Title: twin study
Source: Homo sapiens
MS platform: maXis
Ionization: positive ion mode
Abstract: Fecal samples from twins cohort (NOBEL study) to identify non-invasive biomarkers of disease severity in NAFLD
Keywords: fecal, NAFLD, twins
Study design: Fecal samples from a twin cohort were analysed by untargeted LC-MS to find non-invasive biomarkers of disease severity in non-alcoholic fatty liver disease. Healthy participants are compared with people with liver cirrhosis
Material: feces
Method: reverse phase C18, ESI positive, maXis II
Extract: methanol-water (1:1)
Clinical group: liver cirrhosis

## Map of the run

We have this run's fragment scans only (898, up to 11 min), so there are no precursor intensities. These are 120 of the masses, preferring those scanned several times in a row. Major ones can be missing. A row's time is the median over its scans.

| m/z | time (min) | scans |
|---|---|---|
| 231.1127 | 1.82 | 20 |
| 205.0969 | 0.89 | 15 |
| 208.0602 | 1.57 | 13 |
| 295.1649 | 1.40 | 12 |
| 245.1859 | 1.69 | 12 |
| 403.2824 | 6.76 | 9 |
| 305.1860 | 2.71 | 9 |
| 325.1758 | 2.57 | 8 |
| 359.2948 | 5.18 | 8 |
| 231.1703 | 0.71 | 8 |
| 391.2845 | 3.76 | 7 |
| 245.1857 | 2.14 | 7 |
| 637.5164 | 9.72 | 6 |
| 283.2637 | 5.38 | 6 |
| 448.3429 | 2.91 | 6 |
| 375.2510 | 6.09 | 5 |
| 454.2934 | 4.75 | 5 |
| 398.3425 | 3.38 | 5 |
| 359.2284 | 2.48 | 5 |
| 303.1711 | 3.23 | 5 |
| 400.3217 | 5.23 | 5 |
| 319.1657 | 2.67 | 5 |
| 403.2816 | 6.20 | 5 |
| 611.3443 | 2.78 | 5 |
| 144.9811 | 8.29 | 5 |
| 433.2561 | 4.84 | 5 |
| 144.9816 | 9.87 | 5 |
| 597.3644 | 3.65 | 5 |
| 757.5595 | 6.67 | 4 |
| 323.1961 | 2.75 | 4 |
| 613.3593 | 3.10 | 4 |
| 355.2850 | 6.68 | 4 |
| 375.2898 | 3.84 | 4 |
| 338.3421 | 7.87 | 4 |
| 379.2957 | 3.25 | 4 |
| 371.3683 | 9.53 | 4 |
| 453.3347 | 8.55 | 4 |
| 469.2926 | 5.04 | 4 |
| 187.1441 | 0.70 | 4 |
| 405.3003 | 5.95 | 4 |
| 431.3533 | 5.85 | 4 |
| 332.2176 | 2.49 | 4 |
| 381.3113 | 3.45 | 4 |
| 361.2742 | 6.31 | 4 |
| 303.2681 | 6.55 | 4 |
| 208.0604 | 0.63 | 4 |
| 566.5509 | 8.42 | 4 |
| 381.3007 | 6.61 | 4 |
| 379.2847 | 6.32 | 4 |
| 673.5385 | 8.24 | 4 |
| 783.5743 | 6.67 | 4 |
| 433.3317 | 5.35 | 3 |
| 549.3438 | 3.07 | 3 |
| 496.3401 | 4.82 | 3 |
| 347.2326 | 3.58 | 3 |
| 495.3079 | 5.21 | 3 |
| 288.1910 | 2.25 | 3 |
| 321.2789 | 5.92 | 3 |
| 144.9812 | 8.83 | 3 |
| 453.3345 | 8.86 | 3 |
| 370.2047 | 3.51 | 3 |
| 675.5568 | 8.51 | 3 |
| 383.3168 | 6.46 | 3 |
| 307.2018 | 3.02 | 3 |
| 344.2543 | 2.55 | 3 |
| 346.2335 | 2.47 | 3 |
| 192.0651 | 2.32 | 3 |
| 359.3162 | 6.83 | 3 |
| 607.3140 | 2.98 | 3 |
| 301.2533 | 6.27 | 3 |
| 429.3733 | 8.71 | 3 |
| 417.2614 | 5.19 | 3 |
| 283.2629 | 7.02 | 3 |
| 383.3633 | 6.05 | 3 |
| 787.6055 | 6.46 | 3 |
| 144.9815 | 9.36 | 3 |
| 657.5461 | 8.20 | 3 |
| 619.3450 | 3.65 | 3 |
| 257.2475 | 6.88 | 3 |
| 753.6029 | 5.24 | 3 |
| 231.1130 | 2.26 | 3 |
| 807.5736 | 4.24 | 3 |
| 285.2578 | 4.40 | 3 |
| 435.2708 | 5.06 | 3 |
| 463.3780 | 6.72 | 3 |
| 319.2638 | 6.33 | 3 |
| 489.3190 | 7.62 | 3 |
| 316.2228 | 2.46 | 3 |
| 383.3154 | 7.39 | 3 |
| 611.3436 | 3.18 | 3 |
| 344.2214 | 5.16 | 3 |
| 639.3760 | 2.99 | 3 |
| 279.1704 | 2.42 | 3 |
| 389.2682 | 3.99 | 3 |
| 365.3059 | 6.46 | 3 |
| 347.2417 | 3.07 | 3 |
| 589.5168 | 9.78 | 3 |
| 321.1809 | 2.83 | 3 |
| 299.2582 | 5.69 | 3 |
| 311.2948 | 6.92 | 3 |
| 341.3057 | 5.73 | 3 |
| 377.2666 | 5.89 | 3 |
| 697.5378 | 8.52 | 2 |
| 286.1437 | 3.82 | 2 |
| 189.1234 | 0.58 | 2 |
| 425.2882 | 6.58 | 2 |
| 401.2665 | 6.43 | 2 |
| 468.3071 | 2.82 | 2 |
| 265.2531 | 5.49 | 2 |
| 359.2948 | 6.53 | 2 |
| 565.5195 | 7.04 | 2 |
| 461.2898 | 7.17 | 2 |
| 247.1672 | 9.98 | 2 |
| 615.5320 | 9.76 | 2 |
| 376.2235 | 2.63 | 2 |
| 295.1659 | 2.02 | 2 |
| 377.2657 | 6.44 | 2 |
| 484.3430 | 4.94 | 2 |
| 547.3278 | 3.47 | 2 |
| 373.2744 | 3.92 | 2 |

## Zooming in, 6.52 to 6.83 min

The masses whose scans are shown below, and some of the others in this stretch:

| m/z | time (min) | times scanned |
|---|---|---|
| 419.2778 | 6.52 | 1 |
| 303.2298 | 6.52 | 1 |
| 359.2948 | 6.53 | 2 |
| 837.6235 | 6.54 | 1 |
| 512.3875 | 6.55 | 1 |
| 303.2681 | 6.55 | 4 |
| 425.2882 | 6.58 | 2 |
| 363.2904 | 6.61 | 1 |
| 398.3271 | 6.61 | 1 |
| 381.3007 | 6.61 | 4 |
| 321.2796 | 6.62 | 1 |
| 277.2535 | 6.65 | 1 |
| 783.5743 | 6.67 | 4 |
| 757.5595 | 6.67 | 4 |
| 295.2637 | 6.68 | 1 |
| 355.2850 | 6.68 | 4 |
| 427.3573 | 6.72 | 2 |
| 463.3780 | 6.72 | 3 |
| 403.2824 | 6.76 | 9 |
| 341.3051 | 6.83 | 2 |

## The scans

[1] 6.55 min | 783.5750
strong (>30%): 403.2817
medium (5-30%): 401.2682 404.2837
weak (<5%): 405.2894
Best ion formula, uncertain: C48H79O8+. A better scan would help confirm this.
Peak formulas, by exact mass:
m/z 401.2682 C25H37O4+
m/z 403.2817 C25H39O4+

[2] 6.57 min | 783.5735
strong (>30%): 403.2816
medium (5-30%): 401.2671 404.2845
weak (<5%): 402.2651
Best ion formula, uncertain: C48H79O8+. A better scan would help confirm this.
Peak formulas, by exact mass:
m/z 401.2671 C25H37O4+
m/z 403.2816 C25H39O4+

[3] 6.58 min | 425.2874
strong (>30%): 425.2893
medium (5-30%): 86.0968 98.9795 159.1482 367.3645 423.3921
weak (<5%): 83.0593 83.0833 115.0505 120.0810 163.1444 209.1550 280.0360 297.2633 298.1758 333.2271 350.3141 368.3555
Small ions: 120.0810 C8H10N+, 86.0968 C5H12N+, 83.0593 C4H7N2+.

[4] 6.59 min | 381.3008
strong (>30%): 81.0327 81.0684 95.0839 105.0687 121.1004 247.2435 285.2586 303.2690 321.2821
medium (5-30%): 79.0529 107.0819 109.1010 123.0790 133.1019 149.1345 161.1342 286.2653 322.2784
Best ion formula, uncertain: C23H41O4+. A better scan would help confirm this.

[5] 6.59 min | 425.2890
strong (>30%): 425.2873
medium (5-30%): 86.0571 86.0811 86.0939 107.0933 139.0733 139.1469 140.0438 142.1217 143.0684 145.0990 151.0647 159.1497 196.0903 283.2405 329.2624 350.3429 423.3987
Small ions: 159.1497 C8H19N2O+, 139.1469 C10H19+.

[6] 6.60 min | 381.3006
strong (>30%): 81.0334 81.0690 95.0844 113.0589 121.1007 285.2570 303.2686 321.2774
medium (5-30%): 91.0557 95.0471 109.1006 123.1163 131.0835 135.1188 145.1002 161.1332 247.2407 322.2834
Best ion formula, uncertain: C23H41O4+.
Possible structures for C23H40O4 [M+H]+ (probability):
Persin, CCCCCC=CCC=CCCCCCCCC(=O)CC(O)COC(C)=O, p=0.16
something else, p=0.84
Peak formulas, by exact mass:
m/z 81.0334 C5H5O+
m/z 81.0690 C6H9+
m/z 95.0844 C7H11+
m/z 109.1006 C8H13+
m/z 113.0589 C6H9O2+
m/z 121.1007 C9H13+
m/z 123.1163 C9H15+
m/z 145.1002 C11H13+
m/z 247.2407 C18H31+
m/z 285.2570 C21H33+
m/z 303.2686 C21H35O+
m/z 321.2774 C21H37O2+

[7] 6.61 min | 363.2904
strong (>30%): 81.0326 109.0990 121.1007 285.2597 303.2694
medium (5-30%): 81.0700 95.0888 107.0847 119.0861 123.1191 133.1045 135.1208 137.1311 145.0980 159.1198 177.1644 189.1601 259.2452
Best ion formula, uncertain: C23H39O3+.

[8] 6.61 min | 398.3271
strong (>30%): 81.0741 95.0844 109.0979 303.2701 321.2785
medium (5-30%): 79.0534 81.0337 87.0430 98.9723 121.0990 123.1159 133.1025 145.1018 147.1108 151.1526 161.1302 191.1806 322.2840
Best ion formula, uncertain: C23H44NO4+.

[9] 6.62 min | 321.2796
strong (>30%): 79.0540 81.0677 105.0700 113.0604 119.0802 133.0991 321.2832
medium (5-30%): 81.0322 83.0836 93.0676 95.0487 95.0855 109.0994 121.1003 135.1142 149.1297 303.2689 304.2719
Mass differences fit H2O to 303.2689. Small ions: 121.1003 C9H13+, 119.0802 C4H11N2O2+, 113.0604 C6H9O2+, 105.0700 C8H9+, 95.0855 C7H11+, 79.0540 C6H7+.

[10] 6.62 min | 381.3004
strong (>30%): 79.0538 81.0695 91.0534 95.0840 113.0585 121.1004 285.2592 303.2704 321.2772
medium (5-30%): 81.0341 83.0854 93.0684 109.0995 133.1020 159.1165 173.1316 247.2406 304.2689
Best ion formula, uncertain: C23H41O4+.
Possible structures for C23H40O4 [M+H]+ (probability):
Persin, CCCCCC=CCC=CCCCCCCCC(=O)CC(O)COC(C)=O, p=0.16
something else, p=0.84
Peak formulas, by exact mass:
m/z 79.0538 C6H7+
m/z 81.0341 C5H5O+
m/z 81.0695 C6H9+
m/z 83.0854 C6H11+
m/z 91.0534 C7H7+
m/z 113.0585 C6H9O2+
m/z 121.1004 C9H13+
m/z 159.1165 C12H15+
m/z 173.1316 C13H17+
m/z 247.2406 C18H31+
m/z 321.2772 C21H37O2+

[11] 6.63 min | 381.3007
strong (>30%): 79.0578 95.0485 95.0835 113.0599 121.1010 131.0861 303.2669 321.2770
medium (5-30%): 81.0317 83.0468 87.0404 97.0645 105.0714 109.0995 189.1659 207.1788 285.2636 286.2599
Best ion formula, uncertain: C23H41O4+. Much of the strong signal is not assigned to this ion.

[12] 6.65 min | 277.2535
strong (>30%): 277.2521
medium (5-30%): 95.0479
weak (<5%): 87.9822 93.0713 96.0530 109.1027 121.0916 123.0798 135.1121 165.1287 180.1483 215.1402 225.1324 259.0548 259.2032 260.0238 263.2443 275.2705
The ion is C19H33O+. A better scan would help confirm this.

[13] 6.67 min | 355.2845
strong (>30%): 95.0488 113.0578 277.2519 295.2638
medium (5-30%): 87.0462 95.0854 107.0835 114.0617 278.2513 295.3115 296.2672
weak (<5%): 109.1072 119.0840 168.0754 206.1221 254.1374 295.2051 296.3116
Best ion formula, uncertain: C21H39O4+. A better scan would help confirm this.
Peak formulas, by exact mass:
m/z 95.0488 C6H7O+
m/z 95.0854 C7H11+
m/z 277.2519 C19H33O+
m/z 295.2638 C19H35O2+

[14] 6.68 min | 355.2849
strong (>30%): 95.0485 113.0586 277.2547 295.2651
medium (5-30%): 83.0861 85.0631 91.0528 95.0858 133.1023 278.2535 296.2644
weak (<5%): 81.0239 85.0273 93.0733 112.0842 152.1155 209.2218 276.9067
Best ion formula, uncertain: C21H39O4+. A better scan would help confirm this.

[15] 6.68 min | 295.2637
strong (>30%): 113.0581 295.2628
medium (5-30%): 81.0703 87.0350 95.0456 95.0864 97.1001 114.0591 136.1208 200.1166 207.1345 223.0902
The ion is C19H35O2+. This ion alone may not settle the call. Much of the strong signal is not assigned to this ion.

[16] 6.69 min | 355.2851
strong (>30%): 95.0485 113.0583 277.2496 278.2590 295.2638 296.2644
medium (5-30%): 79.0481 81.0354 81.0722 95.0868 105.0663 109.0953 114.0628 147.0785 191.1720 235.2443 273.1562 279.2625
Best ion formula, uncertain: C21H39O4+. A better scan would help confirm this.
Peak formulas, by exact mass:
m/z 95.0485 C6H7O+
m/z 295.2638 C19H35O2+

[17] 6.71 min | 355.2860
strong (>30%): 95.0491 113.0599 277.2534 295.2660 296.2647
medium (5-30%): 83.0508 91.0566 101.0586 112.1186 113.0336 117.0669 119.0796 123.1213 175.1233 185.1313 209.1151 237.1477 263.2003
Best ion formula, uncertain: C21H39O4+. A better scan would help confirm this.

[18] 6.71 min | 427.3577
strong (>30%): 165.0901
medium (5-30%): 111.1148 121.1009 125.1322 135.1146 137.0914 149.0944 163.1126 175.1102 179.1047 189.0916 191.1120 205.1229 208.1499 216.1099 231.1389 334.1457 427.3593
Best ion formula, uncertain: C29H47O2+.
Possible structures for C29H46O2 [M+H]+ (probability):
CC(C)=CCCC(C)=CCCC(C)CCCC1(C)CCc2c(C)c(O)c(C)c(C)c2O1, p=0.21
Cc1c(C)c2c(c(C)c1O)CCC(C)(CCCC(C)CC=CC(C)C=CCC(C)C)O2, p=0.10
CC(C)=CCCC(C)CCCC(C)=CCCC1(C)CCc2c(C)c(O)c(C)c(C)c2O1 (in silico), p=0.03
something else, p=0.66
Peak formulas, by exact mass:
m/z 121.1009 C9H13+
m/z 125.1322 C9H17+
m/z 165.0901 C10H13O2+
m/z 175.1102 C12H15O+
m/z 189.0916 C12H13O2+
m/z 205.1229 C13H17O2+
m/z 427.3593 C29H47O2+ precursor

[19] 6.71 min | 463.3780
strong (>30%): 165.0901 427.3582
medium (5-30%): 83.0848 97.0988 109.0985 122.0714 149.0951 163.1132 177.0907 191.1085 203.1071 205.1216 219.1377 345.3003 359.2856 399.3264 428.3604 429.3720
Tentatively Cc1c(C)c2c(c(C)c1O)CCC(C)(CCCC(C)CCCC(C)(O)CCCC(C)(C)O)O2 or a related isomer (C29H50O4, [M+H]+). Likely class: Prenol lipids.
Possible structures for C29H50O4 [M+H]+ (probability):
Cc1c(C)c2c(c(C)c1O)CCC(C)(CCCC(C)CCCC(C)(O)CCCC(C)(C)O)O2, p=0.37
CC1=C(C)C(=O)C(CCC(C)(O)CCCC(C)CCCC(C)CCCC(C)(C)O)=C(C)C1=O, p=0.10
Cc1c(C)c2c(c(C)c1O)CCC(C)(CCCC(C)CC(O)CC(C)CCCC(C)(C)O)O2, p=0.09
Cc1c(C)c2c(c(C)c1O)CC(O)C(C)(CCCC(C)CCCC(C)CCCC(C)CO)O2 (in silico), p=0.04
something else, p=0.40
Peak formulas, by exact mass:
m/z 83.0848 C6H11+
m/z 149.0951 C10H13O+
m/z 165.0901 C10H13O2+
m/z 177.0907 C11H13O2+
m/z 203.1071 C13H15O2+
m/z 205.1216 C13H17O2+
m/z 219.1377 C14H19O2+
m/z 345.3003 C20H41O4+
m/z 399.3264 C27H43O2+
m/z 427.3582 C29H47O2+

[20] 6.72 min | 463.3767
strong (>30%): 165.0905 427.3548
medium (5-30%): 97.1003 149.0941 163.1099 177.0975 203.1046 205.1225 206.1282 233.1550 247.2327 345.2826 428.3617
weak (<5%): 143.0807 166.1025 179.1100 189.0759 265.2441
C29H51O4+; most likely C29H50O4 as [M+H]+. No structure assigned.
Possible structures for C29H50O4 [M+H]+ (probability):
CC1=C(C)C(=O)C(CCC(C)(O)CCCC(C)CCCC(C)CCCC(C)(C)O)=C(C)C1=O, p=0.08
CC1=C(C)C(=O)C(CCC(C)(O)CCCC(C)CCCC(C)CCCC(C)CO)=C(C)C1=O, p=0.06
something else, p=0.86
Peak formulas, by exact mass:
m/z 97.1003 C7H13+
m/z 165.0905 C10H13O2+
m/z 205.1225 C13H17O2+
m/z 427.3548 C29H47O2+
m/z 428.3617 C29H48O2+•

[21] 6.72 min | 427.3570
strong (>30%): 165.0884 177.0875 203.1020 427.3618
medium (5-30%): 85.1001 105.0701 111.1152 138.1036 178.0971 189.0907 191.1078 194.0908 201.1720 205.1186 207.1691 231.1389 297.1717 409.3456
Comes out with scan 19, and together they fit one molecule, C29H50O4, as [M+H]+ there and [M+H-2H2O]+ here. So this ion is probably C29H47O2+.

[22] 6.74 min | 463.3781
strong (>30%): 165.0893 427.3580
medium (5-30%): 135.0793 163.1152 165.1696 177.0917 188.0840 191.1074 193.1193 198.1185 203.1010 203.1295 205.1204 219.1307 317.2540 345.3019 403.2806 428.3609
Best ion formula, uncertain: C29H51O4+.

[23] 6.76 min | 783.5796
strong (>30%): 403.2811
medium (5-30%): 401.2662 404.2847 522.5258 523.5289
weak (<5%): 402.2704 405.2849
Best ion formula, uncertain: C48H79O8+. A better scan would help confirm this.
Peak formulas, by exact mass:
m/z 401.2662 C25H37O4+
m/z 403.2811 C25H39O4+

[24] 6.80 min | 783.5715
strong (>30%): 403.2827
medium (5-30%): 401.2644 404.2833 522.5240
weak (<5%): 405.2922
Best ion formula, uncertain: C48H79O8+. A better scan would help confirm this.
Peak formulas, by exact mass:
m/z 403.2827 C25H39O4+

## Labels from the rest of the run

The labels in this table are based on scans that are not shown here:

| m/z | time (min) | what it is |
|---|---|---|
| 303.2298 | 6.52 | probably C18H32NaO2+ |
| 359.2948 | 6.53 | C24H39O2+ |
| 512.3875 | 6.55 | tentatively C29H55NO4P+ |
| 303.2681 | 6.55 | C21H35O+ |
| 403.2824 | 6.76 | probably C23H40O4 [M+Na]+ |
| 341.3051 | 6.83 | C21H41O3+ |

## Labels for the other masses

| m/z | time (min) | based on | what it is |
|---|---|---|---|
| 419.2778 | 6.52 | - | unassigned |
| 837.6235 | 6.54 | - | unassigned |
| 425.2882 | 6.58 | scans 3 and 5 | unassigned |
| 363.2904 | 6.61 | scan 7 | tentatively C23H39O3+ |
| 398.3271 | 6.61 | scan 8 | tentatively C23H44NO4+ |
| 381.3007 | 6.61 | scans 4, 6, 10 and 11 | tentatively C23H41O4+ |
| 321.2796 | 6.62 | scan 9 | unassigned |
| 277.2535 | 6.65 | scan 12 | probably C19H33O+ |
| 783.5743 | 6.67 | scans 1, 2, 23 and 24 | tentatively C48H79O8+ |
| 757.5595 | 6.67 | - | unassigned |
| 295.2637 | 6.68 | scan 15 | probably C19H35O2+ (the spectrum may be mixed) |
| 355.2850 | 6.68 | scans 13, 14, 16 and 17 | tentatively C21H39O4+ |
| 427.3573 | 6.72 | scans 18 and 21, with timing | probably [M+H-2H2O]+ of the molecule that gives 463.3780 (C29H50O4) |
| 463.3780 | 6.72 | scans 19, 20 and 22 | tentatively Cc1c(C)c2c(c(C)c1O)CCC(C)(CCCC(C)CCCC(C)(O)CCCC(C)(C)O)O2 or an isomer, C29H50O4 [M+H]+ |

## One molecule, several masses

- At 6.72 min, 2 masses probably come from one molecule, tentatively Cc1c(C)c2c(c(C)c1O)CCC(C)(CCCC(C)CCCC(C)(O)CCCC(C)(C)O)O2 or an isomer (C29H50O4): 463.3780 [M+H]+ and 427.3573 [M+H-2H2O]+.